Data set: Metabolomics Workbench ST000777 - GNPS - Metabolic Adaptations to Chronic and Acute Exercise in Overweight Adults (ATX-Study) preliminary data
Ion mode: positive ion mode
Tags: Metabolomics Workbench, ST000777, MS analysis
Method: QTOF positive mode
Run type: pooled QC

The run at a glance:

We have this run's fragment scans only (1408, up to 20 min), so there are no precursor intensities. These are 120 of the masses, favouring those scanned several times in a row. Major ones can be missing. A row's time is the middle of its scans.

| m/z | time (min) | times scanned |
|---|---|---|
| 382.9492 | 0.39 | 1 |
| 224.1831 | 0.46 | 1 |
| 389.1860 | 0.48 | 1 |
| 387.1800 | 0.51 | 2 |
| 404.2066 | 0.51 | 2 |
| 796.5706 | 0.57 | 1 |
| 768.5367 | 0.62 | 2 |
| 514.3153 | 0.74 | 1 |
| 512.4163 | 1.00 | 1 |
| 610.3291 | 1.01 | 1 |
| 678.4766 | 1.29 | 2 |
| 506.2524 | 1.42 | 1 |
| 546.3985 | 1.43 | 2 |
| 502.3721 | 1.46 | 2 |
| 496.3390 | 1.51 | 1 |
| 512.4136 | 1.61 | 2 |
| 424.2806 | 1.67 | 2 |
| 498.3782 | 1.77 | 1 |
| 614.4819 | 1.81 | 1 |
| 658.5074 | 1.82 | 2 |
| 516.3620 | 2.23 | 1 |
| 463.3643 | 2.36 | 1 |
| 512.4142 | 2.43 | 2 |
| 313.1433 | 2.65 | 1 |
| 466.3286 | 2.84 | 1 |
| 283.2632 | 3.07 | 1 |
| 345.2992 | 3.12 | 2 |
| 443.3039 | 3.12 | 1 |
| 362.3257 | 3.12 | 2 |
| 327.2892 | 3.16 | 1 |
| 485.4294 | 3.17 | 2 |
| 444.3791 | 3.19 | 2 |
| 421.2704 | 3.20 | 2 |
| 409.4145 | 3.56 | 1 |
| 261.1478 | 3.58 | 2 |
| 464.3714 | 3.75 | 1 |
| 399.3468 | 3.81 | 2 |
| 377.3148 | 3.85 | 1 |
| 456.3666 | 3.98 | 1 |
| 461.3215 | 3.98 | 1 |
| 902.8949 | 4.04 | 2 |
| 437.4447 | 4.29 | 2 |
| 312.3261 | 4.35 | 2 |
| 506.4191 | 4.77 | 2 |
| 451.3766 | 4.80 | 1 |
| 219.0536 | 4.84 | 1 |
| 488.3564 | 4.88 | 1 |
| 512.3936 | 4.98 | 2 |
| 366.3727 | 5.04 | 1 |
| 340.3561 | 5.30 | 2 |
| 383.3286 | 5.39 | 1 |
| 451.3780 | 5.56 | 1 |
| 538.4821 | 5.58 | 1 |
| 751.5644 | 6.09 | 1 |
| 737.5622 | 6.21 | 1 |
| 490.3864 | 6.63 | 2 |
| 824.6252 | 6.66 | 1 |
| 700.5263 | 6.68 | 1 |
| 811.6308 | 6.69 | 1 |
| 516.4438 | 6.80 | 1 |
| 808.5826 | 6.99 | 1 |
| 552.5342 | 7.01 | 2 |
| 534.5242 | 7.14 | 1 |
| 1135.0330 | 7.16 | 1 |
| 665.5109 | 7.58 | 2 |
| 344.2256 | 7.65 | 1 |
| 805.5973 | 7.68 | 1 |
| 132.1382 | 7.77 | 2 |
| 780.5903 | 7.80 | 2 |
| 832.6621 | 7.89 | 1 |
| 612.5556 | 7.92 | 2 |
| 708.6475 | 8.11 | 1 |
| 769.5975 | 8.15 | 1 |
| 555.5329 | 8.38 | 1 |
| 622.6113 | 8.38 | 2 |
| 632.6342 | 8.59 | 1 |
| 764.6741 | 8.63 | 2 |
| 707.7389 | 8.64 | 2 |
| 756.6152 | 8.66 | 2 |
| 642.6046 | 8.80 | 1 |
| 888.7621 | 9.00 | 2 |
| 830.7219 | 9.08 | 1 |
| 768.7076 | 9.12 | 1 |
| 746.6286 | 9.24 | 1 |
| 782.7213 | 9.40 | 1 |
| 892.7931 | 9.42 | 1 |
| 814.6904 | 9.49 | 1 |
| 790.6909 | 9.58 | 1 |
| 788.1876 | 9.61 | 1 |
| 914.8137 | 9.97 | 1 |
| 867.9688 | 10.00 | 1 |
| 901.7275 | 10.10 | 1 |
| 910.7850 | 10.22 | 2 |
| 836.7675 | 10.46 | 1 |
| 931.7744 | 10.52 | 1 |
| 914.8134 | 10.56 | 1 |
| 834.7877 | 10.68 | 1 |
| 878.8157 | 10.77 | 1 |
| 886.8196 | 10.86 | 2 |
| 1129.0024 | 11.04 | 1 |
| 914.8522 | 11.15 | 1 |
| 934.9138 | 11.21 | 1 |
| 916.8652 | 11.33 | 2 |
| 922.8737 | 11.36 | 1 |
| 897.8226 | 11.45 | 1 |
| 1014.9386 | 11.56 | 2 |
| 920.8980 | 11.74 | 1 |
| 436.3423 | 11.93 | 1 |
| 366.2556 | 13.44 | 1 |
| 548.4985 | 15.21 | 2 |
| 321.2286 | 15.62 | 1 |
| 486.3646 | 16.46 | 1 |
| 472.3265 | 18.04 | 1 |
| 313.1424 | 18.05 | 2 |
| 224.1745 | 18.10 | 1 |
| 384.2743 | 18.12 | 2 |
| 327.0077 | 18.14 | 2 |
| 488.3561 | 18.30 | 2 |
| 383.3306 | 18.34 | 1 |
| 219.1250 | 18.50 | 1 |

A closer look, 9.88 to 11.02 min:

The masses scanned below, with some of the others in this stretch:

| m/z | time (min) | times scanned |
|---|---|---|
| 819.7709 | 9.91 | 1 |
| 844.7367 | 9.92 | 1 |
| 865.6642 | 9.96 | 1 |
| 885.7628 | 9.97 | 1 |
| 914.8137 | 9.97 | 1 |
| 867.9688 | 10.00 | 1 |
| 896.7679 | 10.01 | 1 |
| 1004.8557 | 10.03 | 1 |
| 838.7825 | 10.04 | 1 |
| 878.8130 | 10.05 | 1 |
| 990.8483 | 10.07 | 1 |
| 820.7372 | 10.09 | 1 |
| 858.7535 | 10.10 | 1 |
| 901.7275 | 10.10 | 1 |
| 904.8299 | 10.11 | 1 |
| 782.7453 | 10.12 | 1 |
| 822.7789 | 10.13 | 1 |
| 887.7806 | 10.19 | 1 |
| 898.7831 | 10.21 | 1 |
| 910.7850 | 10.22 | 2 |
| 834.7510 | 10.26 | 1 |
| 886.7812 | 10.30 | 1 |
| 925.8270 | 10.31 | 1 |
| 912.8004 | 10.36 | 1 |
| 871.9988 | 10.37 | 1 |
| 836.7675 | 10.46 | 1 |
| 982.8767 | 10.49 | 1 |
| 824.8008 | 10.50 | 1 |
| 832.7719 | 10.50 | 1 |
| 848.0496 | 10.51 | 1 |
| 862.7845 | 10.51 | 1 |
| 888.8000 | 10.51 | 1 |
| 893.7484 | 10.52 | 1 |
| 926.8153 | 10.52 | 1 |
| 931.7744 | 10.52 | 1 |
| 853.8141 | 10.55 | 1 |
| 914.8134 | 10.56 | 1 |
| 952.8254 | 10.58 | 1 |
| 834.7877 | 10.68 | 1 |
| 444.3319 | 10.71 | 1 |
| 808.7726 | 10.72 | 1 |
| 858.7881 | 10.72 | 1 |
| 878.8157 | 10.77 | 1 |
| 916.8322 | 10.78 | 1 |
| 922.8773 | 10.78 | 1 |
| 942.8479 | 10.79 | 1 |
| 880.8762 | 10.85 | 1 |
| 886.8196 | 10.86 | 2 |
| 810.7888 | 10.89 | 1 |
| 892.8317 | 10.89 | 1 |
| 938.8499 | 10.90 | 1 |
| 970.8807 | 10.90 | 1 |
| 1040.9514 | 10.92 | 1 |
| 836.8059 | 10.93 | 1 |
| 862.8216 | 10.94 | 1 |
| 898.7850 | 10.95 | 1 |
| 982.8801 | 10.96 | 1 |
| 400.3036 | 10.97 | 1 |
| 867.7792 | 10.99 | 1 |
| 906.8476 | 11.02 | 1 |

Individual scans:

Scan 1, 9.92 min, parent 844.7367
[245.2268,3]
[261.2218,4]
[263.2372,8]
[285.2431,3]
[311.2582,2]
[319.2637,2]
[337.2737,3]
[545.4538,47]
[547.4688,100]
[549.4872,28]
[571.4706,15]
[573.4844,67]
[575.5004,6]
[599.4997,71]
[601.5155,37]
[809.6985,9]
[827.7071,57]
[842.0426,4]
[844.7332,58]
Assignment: Level 3: TG 50:4 | C53H94O6 | [M+NH4]+. Only the total of carbons and double bonds is known.
Peak assignments: 844.7332 C53H98NO6+ precursor; 809.6985 C53H93O5+ (H2O + NH3 lost); 601.5155 C39H69O4+; 575.5004 C37H67O4+; 573.4844 C37H65O4+; 571.4706 C37H63O4+; 549.4872 C35H65O4+; 545.4538 C35H61O4+; 263.2372 C18H31O+

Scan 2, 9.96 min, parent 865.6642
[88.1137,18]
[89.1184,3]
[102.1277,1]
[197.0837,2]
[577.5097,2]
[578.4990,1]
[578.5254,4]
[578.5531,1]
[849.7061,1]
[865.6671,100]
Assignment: Elutes with scan 1, and together they fit one molecule, C53H94O6, as [M+NH4]+ there and [M+K]+ here. The ion is then C53H94KO6+.

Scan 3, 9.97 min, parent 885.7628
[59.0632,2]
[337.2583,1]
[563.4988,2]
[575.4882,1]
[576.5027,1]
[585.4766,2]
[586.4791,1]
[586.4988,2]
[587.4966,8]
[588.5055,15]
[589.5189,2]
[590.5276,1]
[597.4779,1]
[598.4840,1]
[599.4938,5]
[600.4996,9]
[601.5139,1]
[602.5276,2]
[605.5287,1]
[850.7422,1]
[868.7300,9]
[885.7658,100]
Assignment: Best ion formula, uncertain: C55H101N2O6+. This ion alone may not settle the call. (p = 0.71).
Peak assignments: 885.7658 C55H101N2O6+ precursor; 605.5287 C37H69N2O4+; 601.5139 C34H69N2O6+; 600.4996 C38H66NO4+; 599.4938 C38H65NO4+•; 598.4840 C38H64NO4+; 587.4966 C33H67N2O6+; 586.4988 C38H66O4+•; 585.4766 C37H63NO4+•; 576.5027 C36H66NO4+; 563.4988 C31H67N2O6+; 337.2583 C17H37O6+

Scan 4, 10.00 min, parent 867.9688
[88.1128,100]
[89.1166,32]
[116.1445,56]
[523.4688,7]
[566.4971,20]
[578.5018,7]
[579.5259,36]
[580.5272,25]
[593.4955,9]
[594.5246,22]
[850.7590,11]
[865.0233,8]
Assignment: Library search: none. No formula scored well. Low-mass fragments fit 116.1445 C7H18N+, 88.1128 C5H14N+.

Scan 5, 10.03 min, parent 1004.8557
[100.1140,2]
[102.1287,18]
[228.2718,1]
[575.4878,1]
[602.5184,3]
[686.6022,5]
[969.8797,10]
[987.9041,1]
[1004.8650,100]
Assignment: Best ion formula, uncertain: C65H114NO6+. A better scan would help confirm this. (p = 0.70).
Peak assignments: 1004.8650 C65H114NO6+ precursor; 686.6022 C48H78O2+•; 602.5184 C38H68NO4+

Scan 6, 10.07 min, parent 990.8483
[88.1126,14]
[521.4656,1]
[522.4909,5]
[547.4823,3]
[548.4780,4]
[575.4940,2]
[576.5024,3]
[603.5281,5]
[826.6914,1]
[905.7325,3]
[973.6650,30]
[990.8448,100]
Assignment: Best ion formula, uncertain: C64H112NO6+.

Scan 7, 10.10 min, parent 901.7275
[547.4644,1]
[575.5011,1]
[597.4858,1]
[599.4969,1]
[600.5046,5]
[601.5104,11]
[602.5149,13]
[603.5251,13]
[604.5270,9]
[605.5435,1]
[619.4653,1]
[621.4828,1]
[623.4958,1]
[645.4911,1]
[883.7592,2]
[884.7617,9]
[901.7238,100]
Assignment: Best ion formula, uncertain: C57H98NaO6+. This ion alone may not settle the call.

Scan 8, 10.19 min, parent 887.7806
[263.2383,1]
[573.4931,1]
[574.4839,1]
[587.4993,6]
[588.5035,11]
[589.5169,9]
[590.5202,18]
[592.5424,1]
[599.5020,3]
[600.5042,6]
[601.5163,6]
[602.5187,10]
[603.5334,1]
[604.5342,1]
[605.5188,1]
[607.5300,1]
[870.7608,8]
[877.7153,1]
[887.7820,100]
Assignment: Best ion formula, uncertain: C55H103N2O6+. This ion alone may not settle the call. (p = 0.58).
Peak assignments: 887.7820 C55H103N2O6+ precursor; 870.7608 C55H100NO6+ (NH3 lost); 604.5342 C38H70NO4+; 602.5187 C38H68NO4+; 588.5035 C37H66NO4+; 587.4993 C33H67N2O6+; 574.4839 C36H64NO4+

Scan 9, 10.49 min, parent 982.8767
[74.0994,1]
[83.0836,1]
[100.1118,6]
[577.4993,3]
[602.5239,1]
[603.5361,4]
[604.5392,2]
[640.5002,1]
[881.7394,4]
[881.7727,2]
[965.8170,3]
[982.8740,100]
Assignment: Best ion formula, uncertain: C63H116NO6+.

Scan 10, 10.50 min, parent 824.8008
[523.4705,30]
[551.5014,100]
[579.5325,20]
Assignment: Best ion formula, uncertain: C52H106NO5+. Much of the strong signal is not assigned to this ion.

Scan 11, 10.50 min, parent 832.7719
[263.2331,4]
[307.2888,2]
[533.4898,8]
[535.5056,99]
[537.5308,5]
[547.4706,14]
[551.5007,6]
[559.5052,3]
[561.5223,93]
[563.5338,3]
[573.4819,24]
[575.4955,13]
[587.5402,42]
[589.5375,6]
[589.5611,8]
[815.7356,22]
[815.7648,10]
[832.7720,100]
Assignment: Best ion formula, uncertain: C53H102NO5+. (p = 0.74).
Peak assignments: 832.7720 C53H102NO5+ precursor; 587.5402 C39H71O3+; 575.4955 C36H65NO4+•; 561.5223 C37H69O3+; 551.5007 C35H67O4+; 547.4706 C35H63O4+; 535.5056 C35H67O3+; 533.4898 C35H65O3+

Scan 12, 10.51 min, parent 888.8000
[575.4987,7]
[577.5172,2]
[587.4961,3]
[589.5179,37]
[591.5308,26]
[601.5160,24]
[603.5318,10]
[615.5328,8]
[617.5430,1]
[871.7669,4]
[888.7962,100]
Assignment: Level 3: TG 53:3 | C56H102O6 | [M+NH4]+.
Peak assignments: 888.7962 C56H106NO6+ precursor; 615.5328 C40H71O4+; 603.5318 C39H71O4+; 601.5160 C39H69O4+; 589.5179 C38H69O4+; 577.5172 C37H69O4+

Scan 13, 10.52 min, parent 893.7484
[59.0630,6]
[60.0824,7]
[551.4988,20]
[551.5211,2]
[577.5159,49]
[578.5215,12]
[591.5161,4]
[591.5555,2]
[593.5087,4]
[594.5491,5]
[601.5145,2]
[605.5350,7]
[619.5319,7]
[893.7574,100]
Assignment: Appears at about the same time as scan 12, and the two masses fit one molecule, C56H102O6, as [M+NH4]+ there and [M+Na]+ here. So this ion is probably C56H102NaO6+.
Peak assignments: 893.7574 C56H102NaO6+ precursor; 593.5087 C35H70NaO5+; 591.5161 C39H68NaO2+; 551.4988 C33H68NaO4+

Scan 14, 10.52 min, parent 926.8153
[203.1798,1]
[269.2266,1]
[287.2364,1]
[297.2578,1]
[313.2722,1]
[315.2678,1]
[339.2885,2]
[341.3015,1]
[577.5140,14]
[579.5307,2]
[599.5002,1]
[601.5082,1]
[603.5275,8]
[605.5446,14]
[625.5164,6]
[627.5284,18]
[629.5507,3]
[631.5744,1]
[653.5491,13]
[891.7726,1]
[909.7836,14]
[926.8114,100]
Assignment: Ion formula C59H108NO6+; adduct and structure open.

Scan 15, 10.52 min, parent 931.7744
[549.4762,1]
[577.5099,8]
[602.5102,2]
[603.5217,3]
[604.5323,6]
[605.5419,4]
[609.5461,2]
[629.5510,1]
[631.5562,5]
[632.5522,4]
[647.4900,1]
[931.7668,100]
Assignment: Ion formula C59H104NaO6+; adduct and structure open. This ion alone may not settle the call.

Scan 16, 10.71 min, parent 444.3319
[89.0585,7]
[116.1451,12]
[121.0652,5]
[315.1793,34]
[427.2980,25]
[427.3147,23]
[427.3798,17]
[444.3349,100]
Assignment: Best ion formula, uncertain: C24H46NO6+. The call may need more than this one scan.

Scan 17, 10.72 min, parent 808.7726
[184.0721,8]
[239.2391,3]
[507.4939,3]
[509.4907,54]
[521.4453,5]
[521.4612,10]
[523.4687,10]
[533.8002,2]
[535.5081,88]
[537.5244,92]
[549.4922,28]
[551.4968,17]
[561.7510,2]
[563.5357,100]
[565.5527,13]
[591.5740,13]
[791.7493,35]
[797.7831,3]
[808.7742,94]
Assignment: Ion formula C51H102NO5+; adduct and structure open. (p = 1.00). Likely class: Glycerolipids.
Peak assignments: 808.7742 C51H102NO5+ precursor; 791.7493 C51H99O5+ (NH3 lost); 591.5740 C39H75O3+; 565.5527 C37H73O3+; 537.5244 C35H69O3+; 535.5081 C35H67O3+; 509.4907 C33H65O3+

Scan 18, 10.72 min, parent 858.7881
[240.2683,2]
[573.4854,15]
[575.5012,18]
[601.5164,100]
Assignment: Best ion formula, uncertain: C55H104NO5+.
Peak assignments: 601.5164 C39H69O4+; 575.5012 C37H67O4+; 573.4854 C37H65O4+

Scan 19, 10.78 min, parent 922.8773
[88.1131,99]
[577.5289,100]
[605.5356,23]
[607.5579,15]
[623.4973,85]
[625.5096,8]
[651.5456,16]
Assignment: Best ion formula, uncertain: C58H116NO6+.

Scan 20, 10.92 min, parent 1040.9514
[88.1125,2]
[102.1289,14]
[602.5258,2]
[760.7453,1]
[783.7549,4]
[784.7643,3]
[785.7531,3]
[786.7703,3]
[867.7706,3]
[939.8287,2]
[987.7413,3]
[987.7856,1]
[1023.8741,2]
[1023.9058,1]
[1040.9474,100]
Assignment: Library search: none. No formula scored well. Low-mass fragments fit 102.1289 C6H16N+, 88.1125 C5H14N+.

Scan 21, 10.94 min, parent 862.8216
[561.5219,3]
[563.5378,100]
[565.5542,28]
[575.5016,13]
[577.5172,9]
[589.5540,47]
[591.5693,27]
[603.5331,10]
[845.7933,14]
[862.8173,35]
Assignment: [M+NH4]+ of C55H104O5. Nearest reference: TG O-52:2; the fit is partial. Only the total of carbons and double bonds is known.
Peak assignments: 862.8173 C55H108NO5+ precursor; 591.5693 C39H75O3+; 589.5540 C39H73O3+; 577.5172 C37H69O4+; 565.5542 C37H73O3+; 563.5378 C37H71O3+; 561.5219 C37H69O3+

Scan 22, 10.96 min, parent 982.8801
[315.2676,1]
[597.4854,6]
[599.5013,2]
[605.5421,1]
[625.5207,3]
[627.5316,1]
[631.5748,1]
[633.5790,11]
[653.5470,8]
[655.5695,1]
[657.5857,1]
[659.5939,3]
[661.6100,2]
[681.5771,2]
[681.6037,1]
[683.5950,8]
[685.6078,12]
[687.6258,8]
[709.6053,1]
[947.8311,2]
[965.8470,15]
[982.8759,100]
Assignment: Ion formula C63H116NO6+; adduct and structure open. (p = 0.99). Likely class: Glycerolipids.
Peak assignments: 982.8759 C63H116NO6+ precursor; 687.6258 C45H83O4+; 683.5950 C45H79O4+; 681.6037 C42H81O6+; 661.6100 C43H81O4+; 659.5939 C43H79O4+; 655.5695 C43H75O4+; 653.5470 C43H73O4+; 633.5790 C41H77O4+; 627.5316 C41H71O4+; 625.5207 C41H69O4+; 599.5013 C39H67O4+; 597.4854 C39H65O4+; 315.2676 C22H35O+

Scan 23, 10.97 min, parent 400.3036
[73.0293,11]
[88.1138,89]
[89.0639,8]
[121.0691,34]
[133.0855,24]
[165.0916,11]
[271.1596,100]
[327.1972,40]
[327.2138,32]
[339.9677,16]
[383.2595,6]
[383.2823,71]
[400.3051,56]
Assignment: Best ion formula, uncertain: C22H42NO5+. A better scan would help confirm this.

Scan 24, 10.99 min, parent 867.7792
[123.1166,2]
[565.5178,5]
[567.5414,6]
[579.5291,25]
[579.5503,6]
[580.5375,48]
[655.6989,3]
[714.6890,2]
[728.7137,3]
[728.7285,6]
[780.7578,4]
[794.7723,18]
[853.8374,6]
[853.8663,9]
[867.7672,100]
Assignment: Appears at about the same time as scan 21, and the two masses fit one molecule, C55H104O5, as [M+NH4]+ there and [M+Na]+ here. So this ion is probably C55H104NaO5+.

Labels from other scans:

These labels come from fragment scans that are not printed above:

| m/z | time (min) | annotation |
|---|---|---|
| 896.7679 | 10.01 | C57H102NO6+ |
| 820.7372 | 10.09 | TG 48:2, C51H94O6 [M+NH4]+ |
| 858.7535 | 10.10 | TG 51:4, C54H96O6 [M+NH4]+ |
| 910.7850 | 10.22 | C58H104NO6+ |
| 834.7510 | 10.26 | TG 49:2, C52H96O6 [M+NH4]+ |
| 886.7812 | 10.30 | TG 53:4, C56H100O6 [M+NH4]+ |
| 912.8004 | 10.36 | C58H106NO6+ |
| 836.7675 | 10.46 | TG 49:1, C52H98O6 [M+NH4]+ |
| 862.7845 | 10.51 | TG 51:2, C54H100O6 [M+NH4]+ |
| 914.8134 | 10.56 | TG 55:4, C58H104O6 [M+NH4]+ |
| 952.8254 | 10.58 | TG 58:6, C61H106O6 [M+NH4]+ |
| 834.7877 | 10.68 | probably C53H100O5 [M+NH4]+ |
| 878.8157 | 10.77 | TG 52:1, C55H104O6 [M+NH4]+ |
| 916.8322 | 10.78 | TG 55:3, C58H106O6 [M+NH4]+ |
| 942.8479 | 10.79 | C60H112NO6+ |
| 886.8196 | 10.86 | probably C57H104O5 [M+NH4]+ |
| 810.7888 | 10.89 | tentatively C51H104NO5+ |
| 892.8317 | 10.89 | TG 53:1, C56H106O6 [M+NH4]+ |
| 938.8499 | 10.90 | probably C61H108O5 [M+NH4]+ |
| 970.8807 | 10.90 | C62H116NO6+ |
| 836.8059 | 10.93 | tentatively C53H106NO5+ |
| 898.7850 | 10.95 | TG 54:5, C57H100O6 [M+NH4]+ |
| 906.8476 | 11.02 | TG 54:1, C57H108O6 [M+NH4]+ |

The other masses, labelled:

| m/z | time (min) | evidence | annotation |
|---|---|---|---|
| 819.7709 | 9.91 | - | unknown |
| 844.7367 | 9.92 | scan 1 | TG 50:4, C53H94O6 [M+NH4]+ |
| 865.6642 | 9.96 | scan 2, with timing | probably [M+K]+ of the molecule that gives 844.7367 (TG 50:4) |
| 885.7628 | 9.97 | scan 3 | tentatively C55H101N2O6+ |
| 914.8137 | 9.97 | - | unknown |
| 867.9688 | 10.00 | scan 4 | unknown |
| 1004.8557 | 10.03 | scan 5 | tentatively C65H114NO6+ |
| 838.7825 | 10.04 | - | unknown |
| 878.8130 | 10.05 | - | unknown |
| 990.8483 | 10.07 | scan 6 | tentatively C64H112NO6+ |
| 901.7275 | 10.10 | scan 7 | tentatively C57H98NaO6+ |
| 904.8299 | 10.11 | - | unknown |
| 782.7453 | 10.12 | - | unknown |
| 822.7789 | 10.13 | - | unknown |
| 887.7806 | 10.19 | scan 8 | tentatively C55H103N2O6+ |
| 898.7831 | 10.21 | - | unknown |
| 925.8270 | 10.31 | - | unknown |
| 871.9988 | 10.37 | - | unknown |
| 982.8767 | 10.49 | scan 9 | tentatively C63H116NO6+ |
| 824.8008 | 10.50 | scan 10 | tentatively C52H106NO5+ (the spectrum may be mixed) |
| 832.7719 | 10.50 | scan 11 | tentatively C53H102NO5+ |
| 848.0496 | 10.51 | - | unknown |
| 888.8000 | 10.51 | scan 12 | TG 53:3, C56H102O6 [M+NH4]+ |
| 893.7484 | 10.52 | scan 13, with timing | probably [M+Na]+ of the molecule that gives 888.8000 (TG 53:3) |
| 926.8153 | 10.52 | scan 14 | probably C59H108NO6+ |
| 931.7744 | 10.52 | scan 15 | probably C59H104NaO6+ |
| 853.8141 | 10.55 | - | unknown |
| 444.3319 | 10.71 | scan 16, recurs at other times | tentatively C24H46NO6+ (perhaps background, or a peak's tail) |
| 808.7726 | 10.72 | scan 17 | C51H102NO5+ |
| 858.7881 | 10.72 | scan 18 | tentatively C55H104NO5+ |
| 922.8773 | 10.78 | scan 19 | tentatively C58H116NO6+ |
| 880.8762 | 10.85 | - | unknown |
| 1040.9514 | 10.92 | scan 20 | unknown |
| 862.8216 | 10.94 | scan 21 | tentatively TG O-52:2 or an isomer, C55H104O5 [M+NH4]+ |
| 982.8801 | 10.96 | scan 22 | C63H116NO6+ |
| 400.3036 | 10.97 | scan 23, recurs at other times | tentatively C22H42NO5+ (perhaps background, or a peak's tail) |
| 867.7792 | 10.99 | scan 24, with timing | probably [M+Na]+ of the molecule that gives 862.8216 (tentatively TG O-52:2 or an isomer) |

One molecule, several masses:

- At 9.92 min, 2 masses probably come from one molecule, TG 50:4 (C53H94O6): 844.7367 [M+NH4]+ and 865.6642 [M+K]+.
- At 10.51 min, 2 masses probably come from one molecule, TG 53:3 (C56H102O6): 888.8000 [M+NH4]+ and 893.7484 [M+Na]+.
- At 10.94 min, 2 masses probably come from one molecule, tentatively TG O-52:2 or an isomer (C55H104O5): 862.8216 [M+NH4]+ and 867.7792 [M+Na]+.